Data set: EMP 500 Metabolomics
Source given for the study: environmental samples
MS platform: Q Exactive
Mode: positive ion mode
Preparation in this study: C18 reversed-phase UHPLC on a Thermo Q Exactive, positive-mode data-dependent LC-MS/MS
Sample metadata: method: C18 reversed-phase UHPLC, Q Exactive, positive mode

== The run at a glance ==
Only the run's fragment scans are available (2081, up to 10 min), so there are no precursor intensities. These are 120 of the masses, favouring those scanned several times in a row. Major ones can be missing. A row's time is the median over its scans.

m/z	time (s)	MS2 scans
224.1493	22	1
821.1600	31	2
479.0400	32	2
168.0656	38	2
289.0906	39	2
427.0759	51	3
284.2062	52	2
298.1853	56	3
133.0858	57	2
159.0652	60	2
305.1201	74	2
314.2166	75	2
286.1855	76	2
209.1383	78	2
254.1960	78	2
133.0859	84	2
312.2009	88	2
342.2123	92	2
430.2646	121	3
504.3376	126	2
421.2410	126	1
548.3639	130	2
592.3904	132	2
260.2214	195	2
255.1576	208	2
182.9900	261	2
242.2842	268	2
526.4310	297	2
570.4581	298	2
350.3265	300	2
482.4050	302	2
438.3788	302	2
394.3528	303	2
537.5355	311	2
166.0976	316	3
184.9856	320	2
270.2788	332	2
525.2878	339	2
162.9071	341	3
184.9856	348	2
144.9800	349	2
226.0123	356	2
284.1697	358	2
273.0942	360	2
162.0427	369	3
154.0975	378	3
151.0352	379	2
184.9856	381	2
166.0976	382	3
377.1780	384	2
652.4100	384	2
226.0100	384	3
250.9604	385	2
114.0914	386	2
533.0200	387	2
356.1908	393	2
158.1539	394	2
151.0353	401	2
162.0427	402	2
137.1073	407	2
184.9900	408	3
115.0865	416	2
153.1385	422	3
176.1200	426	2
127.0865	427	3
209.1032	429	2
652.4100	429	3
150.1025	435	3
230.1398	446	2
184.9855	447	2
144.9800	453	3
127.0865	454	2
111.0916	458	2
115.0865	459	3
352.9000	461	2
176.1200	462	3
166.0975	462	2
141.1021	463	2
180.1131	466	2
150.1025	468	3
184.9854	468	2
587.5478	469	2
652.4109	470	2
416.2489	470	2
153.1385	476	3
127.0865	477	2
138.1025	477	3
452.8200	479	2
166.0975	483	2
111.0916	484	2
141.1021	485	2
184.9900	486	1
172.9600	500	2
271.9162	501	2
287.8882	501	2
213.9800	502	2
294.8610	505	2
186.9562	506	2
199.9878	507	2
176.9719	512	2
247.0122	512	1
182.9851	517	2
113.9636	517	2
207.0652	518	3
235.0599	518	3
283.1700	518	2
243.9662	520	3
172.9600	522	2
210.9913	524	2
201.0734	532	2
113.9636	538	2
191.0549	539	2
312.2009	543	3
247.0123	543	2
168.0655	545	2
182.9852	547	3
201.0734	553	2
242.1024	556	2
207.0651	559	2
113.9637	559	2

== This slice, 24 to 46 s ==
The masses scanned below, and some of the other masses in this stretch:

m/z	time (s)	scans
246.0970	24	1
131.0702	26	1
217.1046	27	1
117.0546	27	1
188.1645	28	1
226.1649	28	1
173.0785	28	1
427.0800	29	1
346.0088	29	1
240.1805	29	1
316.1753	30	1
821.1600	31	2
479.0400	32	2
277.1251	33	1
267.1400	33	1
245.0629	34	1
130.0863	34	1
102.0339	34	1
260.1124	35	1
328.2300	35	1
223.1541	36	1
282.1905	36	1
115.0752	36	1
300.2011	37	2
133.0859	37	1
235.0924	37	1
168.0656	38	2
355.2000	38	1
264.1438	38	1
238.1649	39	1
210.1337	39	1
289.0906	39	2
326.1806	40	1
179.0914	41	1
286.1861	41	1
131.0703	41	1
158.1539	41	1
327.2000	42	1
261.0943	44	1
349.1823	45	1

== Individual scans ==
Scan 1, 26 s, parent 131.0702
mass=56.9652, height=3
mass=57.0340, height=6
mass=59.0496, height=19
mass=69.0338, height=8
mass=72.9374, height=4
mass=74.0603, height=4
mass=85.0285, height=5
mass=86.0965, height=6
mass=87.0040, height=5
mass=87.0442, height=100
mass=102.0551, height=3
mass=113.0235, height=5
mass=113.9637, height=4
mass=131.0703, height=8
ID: Ion C6H11O3+, likely [M+H]+ of C6H10O3; structure open. Confidence 0.82.
Peaks: m/z 57.0340 C3H5O+ (C3H6O2 lost); m/z 59.0496 C3H7O+ (C3H4O2 lost); m/z 69.0338 C4H5O+ (C2H6O2 lost); m/z 85.0285 C4H5O2+ (C2H6O lost); m/z 87.0442 C4H7O2+ (C2H4O lost); m/z 131.0703 precursor

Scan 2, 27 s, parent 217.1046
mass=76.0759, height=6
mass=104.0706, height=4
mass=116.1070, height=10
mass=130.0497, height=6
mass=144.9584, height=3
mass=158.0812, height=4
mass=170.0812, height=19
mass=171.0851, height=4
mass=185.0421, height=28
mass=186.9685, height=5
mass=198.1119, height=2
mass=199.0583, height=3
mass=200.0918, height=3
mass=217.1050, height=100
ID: Ion formula probably C9H14N4NaO+. A better scan would help confirm this.

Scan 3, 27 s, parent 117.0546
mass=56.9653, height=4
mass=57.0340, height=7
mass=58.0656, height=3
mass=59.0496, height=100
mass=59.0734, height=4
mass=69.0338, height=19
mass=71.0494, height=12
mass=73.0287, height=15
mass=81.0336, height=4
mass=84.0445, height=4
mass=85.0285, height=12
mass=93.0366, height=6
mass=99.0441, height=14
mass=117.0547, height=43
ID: Ion formula C5H9O3+; adduct and structure open. Confidence 1.00.
Peaks: m/z 57.0340 C3H5O+ (C2H4O2 lost); m/z 59.0496 C3H7O+ (C2H2O2 lost); m/z 69.0338 C4H5O+ (CH4O2 lost); m/z 71.0494 C4H7O+ (CH2O2 lost); m/z 73.0287 C3H5O2+ (C2H4O lost); m/z 85.0285 C4H5O2+ (CH4O lost); m/z 99.0441 C5H7O2+ (H2O lost); m/z 117.0547 precursor

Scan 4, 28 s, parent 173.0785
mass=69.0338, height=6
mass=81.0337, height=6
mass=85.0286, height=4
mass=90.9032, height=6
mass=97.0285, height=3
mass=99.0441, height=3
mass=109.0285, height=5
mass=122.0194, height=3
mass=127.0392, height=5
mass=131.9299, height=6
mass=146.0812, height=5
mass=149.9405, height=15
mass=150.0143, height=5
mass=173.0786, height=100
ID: Ion formula probably C6H14NaO4+.

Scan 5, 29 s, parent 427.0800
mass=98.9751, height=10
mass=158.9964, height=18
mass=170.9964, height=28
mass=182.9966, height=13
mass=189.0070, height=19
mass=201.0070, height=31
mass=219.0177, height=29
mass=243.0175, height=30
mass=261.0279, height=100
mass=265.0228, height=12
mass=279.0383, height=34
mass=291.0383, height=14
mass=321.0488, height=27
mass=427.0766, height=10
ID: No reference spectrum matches. Candidate ion formulas, none certain: C17H19N2O9S+, score 0.81. If right, neutral C17H18N2O9S, [M+H]+. Under C17H19N2O9S+: fragments: 261.0279 C6H13O9S+, 243.0175 C6H11O8S+, 219.0177 C4H11O8S+, 201.0070 C4H9O7S+, 189.0070 C3H9O7S+, 182.9966 C4H7O6S+, 170.9964 C3H7O6S+, 158.9964 C2H7O6S+, 98.9751 H3O4S+.

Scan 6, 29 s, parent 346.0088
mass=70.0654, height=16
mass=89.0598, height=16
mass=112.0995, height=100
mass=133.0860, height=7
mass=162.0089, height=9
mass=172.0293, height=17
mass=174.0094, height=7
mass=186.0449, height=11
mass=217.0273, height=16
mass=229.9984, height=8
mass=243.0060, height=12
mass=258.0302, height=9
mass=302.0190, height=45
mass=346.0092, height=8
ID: Probably not a sample metabolite as such: iron adduct ion, FeC10H14N2O8+. Confidence 0.66.

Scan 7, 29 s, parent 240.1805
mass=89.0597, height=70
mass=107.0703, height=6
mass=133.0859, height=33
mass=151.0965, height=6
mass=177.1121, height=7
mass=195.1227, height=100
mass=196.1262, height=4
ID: Likely 3,6,9,12-Tetraoxatetradecan-1-ol, CCOCCOCCOCCOCCO (C10H22O5, [M+NH4]+). Confidence 0.73. Class: Organooxygen compounds.
Possible structures for C10H22O5 [M+NH4]+ (probability): 0.73 3,6,9,12-Tetraoxatetradecan-1-ol, CCOCCOCCOCCOCCO; 0.27 not listed
Peaks: m/z 89.0597 C4H9O2+; m/z 107.0703 C4H11O3+ from *OCCOCCO; m/z 151.0965 C6H15O4+ from *OCCOCCOCCO; m/z 177.1121 C8H17O4+; m/z 195.1227 C8H19O5+ (C2H7N lost)

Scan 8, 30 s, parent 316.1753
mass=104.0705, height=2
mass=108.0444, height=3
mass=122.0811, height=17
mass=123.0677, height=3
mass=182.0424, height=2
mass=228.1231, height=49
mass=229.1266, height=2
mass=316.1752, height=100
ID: Ion formula probably C15H26NO6+. A better scan would help confirm this. Confidence 0.79.
Peaks: m/z 104.0705 C4H10NO2+; m/z 108.0444 C6H6NO+; m/z 122.0811 C4H12NO3+ (C11H14O3 lost); m/z 228.1231 C11H18NO4+ (C4H8O2 lost); m/z 316.1752 precursor

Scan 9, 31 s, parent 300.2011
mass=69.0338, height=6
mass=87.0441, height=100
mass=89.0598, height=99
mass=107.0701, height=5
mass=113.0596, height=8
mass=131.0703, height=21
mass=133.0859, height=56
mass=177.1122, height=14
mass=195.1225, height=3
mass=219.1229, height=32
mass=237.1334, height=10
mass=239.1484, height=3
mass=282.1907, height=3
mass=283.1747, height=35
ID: Likely Hexaethylene glycol, OCCOCCOCCOCCOCCOCCO (C12H26O7, [M+NH4]+). Confidence 0.81. Class: Organooxygen compounds.
Possible structures for C12H26O7 [M+NH4]+ (probability): 0.81 Hexaethylene glycol, OCCOCCOCCOCCOCCOCCO; 0.19 not listed
Peaks: m/z 69.0338 C4H5O+; m/z 87.0441 C4H7O2+; m/z 89.0598 C4H9O2+ from *CCOCCO; m/z 107.0701 C4H11O3+ from *OCCOCCO; m/z 113.0596 C6H9O2+; m/z 131.0703 C6H11O3+; m/z 219.1229 C10H19O5+; m/z 237.1334 C10H21O6+ from *OCCOCCOCCOCCOCCO; m/z 283.1747 C12H27O7+ (NH3 lost)

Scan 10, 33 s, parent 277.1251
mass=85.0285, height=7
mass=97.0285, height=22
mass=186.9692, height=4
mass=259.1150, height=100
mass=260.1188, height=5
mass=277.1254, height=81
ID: Ion C10H22NaO7+, likely [M+Na]+ of C10H22O7; structure open. Confidence 0.84.
Peaks: m/z 85.0285 C4H5O2+; m/z 97.0285 C5H5O2+; m/z 259.1150 C10H20NaO6+ (H2O lost); m/z 277.1254 precursor

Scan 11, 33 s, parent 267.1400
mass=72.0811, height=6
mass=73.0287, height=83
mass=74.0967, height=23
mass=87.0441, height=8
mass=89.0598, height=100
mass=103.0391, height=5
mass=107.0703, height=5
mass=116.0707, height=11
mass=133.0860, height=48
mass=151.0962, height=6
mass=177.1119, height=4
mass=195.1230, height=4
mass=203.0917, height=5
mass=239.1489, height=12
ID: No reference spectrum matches. No confident formula. Small ions: 89.0598 C4H9O2+, 87.0441 C4H7O2+, 73.0287 C3H5O2+. Commonly read as 89.0598 (polyethylene glycol unit), though other structures fit.

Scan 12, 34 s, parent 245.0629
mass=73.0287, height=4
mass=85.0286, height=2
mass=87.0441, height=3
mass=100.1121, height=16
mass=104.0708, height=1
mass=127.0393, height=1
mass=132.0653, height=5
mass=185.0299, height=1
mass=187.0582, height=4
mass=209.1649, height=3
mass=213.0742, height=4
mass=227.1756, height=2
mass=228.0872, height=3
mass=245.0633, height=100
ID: Ion formula probably C8H14NaO7+. This ion alone may not settle the call.

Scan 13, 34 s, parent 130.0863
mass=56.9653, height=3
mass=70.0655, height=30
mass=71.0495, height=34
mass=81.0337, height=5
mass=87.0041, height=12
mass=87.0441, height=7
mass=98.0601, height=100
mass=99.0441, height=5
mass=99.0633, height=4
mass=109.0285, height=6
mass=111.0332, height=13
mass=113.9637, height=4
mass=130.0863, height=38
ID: Ion C6H12NO2+, likely [M+H]+ of C6H11NO2; structure open. Confidence 0.75.
Peaks: m/z 70.0655 C4H8N+ (C2H4O2 lost); m/z 71.0495 C4H7O+ (C2H5NO lost); m/z 81.0337 C5H5O+; m/z 87.0441 C4H7O2+ (C2H5N lost); m/z 98.0601 C5H8NO+ (CH4O lost); m/z 99.0441 C5H7O2+ (CH5N lost); m/z 130.0863 precursor

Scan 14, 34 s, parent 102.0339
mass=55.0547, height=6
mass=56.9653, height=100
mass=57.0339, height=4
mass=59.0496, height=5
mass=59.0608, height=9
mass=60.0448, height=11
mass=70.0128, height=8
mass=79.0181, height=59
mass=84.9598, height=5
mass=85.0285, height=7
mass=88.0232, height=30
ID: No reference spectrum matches. No confident formula.

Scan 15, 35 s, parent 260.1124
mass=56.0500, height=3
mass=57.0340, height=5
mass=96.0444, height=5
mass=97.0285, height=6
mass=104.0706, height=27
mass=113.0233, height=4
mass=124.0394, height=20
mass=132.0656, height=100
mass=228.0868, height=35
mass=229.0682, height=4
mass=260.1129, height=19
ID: Ion formula probably C11H18NO6+. Confidence 0.69.
Peaks: m/z 57.0340 C3H5O+; m/z 96.0444 C5H6NO+ (C6H12O5 lost); m/z 97.0285 C5H5O2+ (C6H13NO4 lost); m/z 104.0706 C4H10NO2+ (C7H8O4 lost); m/z 124.0394 C6H6NO2+ (C5H12O4 lost); m/z 132.0656 C5H10NO3+ (C6H8O3 lost); m/z 228.0868 C10H14NO5+ (CH4O lost); m/z 260.1129 precursor

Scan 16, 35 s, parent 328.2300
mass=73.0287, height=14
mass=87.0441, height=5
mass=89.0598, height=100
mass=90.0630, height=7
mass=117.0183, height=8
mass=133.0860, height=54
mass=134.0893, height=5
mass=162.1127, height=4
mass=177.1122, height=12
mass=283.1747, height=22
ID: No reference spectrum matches. No confident formula. Small ions: 89.0598 C4H9O2+, 87.0441 C4H7O2+, 73.0287 C3H5O2+. Commonly read as 89.0598 (polyethylene glycol unit), though other structures fit.

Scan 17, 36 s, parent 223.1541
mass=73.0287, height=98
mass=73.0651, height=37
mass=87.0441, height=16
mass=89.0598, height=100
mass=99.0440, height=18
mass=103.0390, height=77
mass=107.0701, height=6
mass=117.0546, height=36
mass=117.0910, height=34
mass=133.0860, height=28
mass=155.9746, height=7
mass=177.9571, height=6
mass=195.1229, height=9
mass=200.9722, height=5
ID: Ion formula C10H23O5+; adduct and structure open. This ion alone may not settle the call. Confidence 0.96.
Peaks: m/z 73.0287 C3H5O2+; m/z 73.0651 C4H9O+ (C6H14O4 lost); m/z 87.0441 C4H7O2+; m/z 89.0598 C4H9O2+ (C6H14O3 lost); m/z 99.0440 C5H7O2+; m/z 103.0390 C4H7O3+; m/z 107.0701 C4H11O3+ (C6H12O2 lost); m/z 117.0546 C5H9O3+; m/z 117.0910 C6H13O2+ (C4H10O3 lost); m/z 195.1229 C8H19O5+ (C2H4 lost)

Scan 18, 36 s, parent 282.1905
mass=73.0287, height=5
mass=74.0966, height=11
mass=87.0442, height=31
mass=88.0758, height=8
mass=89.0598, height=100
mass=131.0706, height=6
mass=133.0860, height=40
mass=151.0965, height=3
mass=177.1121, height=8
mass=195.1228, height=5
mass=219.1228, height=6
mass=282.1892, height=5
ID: [M+NH4]+ of C12H24O6; a weak lead is 18-Crown-6, C1COCCOCCOCCOCCOCCO1 or something close to it. Confidence 0.51. Class: Organooxygen compounds.
Possible structures for C12H24O6 [M+NH4]+ (probability): 0.45 18-Crown-6, C1COCCOCCOCCOCCOCCO1; 0.55 not listed
Peaks: m/z 73.0287 C3H5O2+; m/z 87.0442 C4H7O2+; m/z 89.0598 C4H9O2+ (C8H19NO4 lost); m/z 131.0706 C6H11O3+; m/z 177.1121 C8H17O4+ (C4H11NO2 lost); m/z 195.1228 C8H19O5+ (C4H9NO lost); m/z 219.1228 C10H19O5+; m/z 282.1892 precursor

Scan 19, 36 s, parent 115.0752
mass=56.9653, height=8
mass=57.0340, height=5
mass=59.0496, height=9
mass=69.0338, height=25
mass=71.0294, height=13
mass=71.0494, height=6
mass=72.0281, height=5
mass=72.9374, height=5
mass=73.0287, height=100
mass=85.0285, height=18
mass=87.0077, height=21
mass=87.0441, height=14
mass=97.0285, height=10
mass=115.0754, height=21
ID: Ion C6H11O2+, likely [M+H]+ of C6H10O2; structure open. Confidence 0.77.
Peaks: m/z 57.0340 C3H5O+ (C3H6O lost); m/z 59.0496 C3H7O+ (C3H4O lost); m/z 69.0338 C4H5O+ (C2H6O lost); m/z 71.0494 C4H7O+ (C2H4O lost); m/z 73.0287 C3H5O2+ (C3H6 lost); m/z 85.0285 C4H5O2+ (C2H6 lost); m/z 87.0441 C4H7O2+ (C2H4 lost); m/z 115.0754 precursor

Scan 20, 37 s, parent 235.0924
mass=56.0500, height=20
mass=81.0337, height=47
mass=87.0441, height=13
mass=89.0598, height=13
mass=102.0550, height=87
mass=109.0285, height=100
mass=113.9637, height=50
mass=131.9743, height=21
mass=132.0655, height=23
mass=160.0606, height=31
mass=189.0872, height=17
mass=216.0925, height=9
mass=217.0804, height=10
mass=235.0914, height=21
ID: [M+H]+ of C8H14N2O6; a weak lead is Ethylenediaminetriacetic acid, O=C(O)CNCCN(CC(=O)O)CC(=O)O or something close to it. Confidence 0.51. Class: Carboxylic acids and derivatives.
Possible structures for C8H14N2O6 [M+H]+ (probability): 0.42 Ethylenediaminetriacetic acid, O=C(O)CNCCN(CC(=O)O)CC(=O)O; 0.58 not listed
Peaks: m/z 56.0500 C3H6N+ (C5H9NO6 lost); m/z 81.0337 C5H5O+ (C3H10N2O5 lost); m/z 87.0441 C4H7O2+ (C4H8N2O4 lost); m/z 89.0598 C4H9O2+ (C4H6N2O4 lost); m/z 102.0550 C4H8NO2+ (C4H7NO4 lost); m/z 109.0285 C6H5O2+; m/z 132.0655 C5H10NO3+ (C3H5NO3 lost); m/z 160.0606 C6H10NO4+ (C2H5NO2 lost); m/z 189.0872 C7H13N2O4+ (CH2O2 lost); m/z 235.0914 precursor

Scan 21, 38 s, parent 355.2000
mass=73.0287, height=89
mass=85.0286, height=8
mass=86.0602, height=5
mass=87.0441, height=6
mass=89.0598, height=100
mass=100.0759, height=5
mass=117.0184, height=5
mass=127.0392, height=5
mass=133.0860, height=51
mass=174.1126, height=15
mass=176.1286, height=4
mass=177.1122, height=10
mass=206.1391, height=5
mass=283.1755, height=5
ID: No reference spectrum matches. No confident formula. Small ions: 174.1126 C8H16NO3+, 89.0598 C4H9O2+, 87.0441 C4H7O2+, 86.0602 C4H8NO+, 85.0286 C4H5O2+, 73.0287 C3H5O2+. Commonly read as 89.0598 (polyethylene glycol unit), though other structures fit.

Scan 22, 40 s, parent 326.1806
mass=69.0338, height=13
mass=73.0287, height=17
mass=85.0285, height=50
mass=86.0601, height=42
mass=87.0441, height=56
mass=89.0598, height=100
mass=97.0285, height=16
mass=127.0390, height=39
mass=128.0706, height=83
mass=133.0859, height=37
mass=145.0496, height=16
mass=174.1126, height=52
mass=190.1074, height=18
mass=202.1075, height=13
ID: Ion formula probably C13H28NO8+. Confidence 0.79.
Peaks: m/z 69.0338 C4H5O+; m/z 73.0287 C3H5O2+; m/z 85.0285 C4H5O2+; m/z 86.0601 C4H8NO+; m/z 87.0441 C4H7O2+; m/z 89.0598 C4H9O2+; m/z 97.0285 C5H5O2+; m/z 127.0390 C6H7O3+; m/z 128.0706 C6H10NO2+; m/z 145.0496 C6H9O4+; m/z 174.1126 C8H16NO3+ (C5H12O5 lost); m/z 190.1074 C8H16NO4+ (C5H12O4 lost)

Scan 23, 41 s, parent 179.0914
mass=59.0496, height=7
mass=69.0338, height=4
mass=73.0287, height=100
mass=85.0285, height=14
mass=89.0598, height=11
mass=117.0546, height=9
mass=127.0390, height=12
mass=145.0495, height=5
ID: Ion C7H15O5+, likely [M+H]+ of C7H14O5; structure open. A better scan would help confirm this. Confidence 0.77.
Possible structures for C7H14O5 [M+H]+ (probability): 0.16 2-ethoxyoxane-3,4,5-triol, CCOC1OCC(O)C(O)C1O; 0.04 5,6-dimethoxyoxane-3,4-diol, COC1OCC(O)C(O)C1OC; 0.80 not listed
Peaks: m/z 59.0496 C3H7O+ (C4H8O4 lost); m/z 73.0287 C3H5O2+ (C4H10O3 lost); m/z 85.0285 C4H5O2+; m/z 89.0598 C4H9O2+ (C3H6O3 lost); m/z 117.0546 C5H9O3+ (C2H6O2 lost); m/z 127.0390 C6H7O3+; m/z 145.0495 C6H9O4+

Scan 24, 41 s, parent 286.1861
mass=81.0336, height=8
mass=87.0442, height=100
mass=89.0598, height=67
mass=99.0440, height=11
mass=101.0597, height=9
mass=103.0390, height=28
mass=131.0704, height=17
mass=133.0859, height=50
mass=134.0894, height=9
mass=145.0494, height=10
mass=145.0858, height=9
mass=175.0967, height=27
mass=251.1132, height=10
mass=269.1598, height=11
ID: Ion C11H28NO7+, likely [M+NH4]+ of C11H24O7; structure open. Confidence 0.99.
Peaks: m/z 81.0336 C5H5O+; m/z 87.0442 C4H7O2+; m/z 89.0598 C4H9O2+; m/z 99.0440 C5H7O2+; m/z 101.0597 C5H9O2+; m/z 103.0390 C4H7O3+; m/z 131.0704 C6H11O3+; m/z 145.0494 C6H9O4+; m/z 145.0858 C7H13O3+; m/z 175.0967 C8H15O4+; m/z 269.1598 C11H25O7+ (NH3 lost)

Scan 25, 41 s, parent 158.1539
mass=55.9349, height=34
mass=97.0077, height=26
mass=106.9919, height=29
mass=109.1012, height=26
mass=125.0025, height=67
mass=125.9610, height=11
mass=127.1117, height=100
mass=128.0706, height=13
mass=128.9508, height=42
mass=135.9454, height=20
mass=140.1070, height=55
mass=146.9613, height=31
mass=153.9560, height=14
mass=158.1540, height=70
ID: Ion formula C9H20NO+; adduct and structure open. Some main peaks are unassigned, so the spectrum may be mixed.

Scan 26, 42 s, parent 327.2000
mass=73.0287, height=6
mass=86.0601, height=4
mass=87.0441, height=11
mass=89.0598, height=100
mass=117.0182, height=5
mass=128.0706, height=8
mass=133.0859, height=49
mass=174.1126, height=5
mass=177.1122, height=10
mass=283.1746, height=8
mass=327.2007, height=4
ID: Likely heptaethylene glycol, OCCOCCOCCOCCOCCOCCOCCO (C14H30O8, [M+H]+). Confidence 0.72. Class: Organooxygen compounds.
Possible structures for C14H30O8 [M+H]+ (probability): 0.72 heptaethylene glycol, OCCOCCOCCOCCOCCOCCOCCO; 0.28 not listed
Peaks: m/z 73.0287 C3H5O2+; m/z 87.0441 C4H7O2+; m/z 89.0598 C4H9O2+ from *CCOCCO; m/z 117.0182 C4H5O4+; m/z 177.1122 C8H17O4+ from *CCOCCOCCOCCO; m/z 283.1746 C12H27O7+ (C2H4O lost); m/z 327.2007 precursor

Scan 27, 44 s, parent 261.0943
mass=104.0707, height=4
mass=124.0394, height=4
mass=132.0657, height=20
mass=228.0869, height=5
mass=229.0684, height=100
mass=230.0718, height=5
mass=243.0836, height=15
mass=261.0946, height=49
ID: Ion C9H18NaO7+, likely [M+Na]+ of C9H18O7; structure open. Confidence 0.98.
Peaks: m/z 229.0684 C8H14NaO6+ (CH4O lost); m/z 243.0836 C9H16NaO6+ (H2O lost); m/z 261.0946 precursor

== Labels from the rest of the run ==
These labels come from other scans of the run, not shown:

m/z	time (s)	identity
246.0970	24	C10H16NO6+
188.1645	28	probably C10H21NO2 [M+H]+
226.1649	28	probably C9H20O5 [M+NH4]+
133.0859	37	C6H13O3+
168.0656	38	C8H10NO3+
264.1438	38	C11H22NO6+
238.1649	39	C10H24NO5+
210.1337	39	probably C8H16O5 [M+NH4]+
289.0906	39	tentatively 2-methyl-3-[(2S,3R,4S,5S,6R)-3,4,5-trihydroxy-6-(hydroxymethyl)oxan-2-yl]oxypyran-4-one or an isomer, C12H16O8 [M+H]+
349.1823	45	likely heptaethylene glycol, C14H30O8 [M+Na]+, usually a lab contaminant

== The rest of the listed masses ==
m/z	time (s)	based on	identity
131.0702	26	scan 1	probably C6H10O3 [M+H]+
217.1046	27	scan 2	tentatively C9H14N4NaO+
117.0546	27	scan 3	C5H9O3+
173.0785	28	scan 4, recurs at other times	tentatively C6H14NaO4+ (perhaps background, or a peak's tail)
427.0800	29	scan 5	not assigned
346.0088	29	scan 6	probably an iron adduct ion
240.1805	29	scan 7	likely 3,6,9,12-Tetraoxatetradecan-1-ol, C10H22O5 [M+NH4]+, usually a lab contaminant
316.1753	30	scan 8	tentatively C15H26NO6+
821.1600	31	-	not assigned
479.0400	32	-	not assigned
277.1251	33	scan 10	probably C10H22O7 [M+Na]+
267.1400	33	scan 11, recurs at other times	not assigned (perhaps background, or a peak's tail)
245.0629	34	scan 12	tentatively C8H14NaO7+
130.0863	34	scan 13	probably C6H11NO2 [M+H]+
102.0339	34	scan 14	not assigned
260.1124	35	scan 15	tentatively C11H18NO6+
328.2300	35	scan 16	not assigned
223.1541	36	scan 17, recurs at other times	probably C10H23O5+ (perhaps background, or a peak's tail)
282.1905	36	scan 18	tentatively 18-Crown-6 or an isomer, C12H24O6 [M+NH4]+, usually a lab contaminant
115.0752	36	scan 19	probably C6H10O2 [M+H]+
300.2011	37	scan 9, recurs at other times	likely Hexaethylene glycol, C12H26O7 [M+NH4]+, usually a lab contaminant (perhaps background, or a peak's tail)
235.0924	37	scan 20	tentatively Ethylenediaminetriacetic acid or an isomer, C8H14N2O6 [M+H]+
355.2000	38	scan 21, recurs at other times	not assigned (perhaps background, or a peak's tail)
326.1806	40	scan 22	tentatively C13H28NO8+
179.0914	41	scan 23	probably C7H14O5 [M+H]+
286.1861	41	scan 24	probably C11H24O7 [M+NH4]+
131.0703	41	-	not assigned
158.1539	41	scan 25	probably C9H20NO+ (the spectrum may be mixed)
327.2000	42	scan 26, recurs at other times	likely heptaethylene glycol, C14H30O8 [M+H]+, usually a lab contaminant (perhaps background, or a peak's tail)
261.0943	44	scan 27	probably C9H18O7 [M+Na]+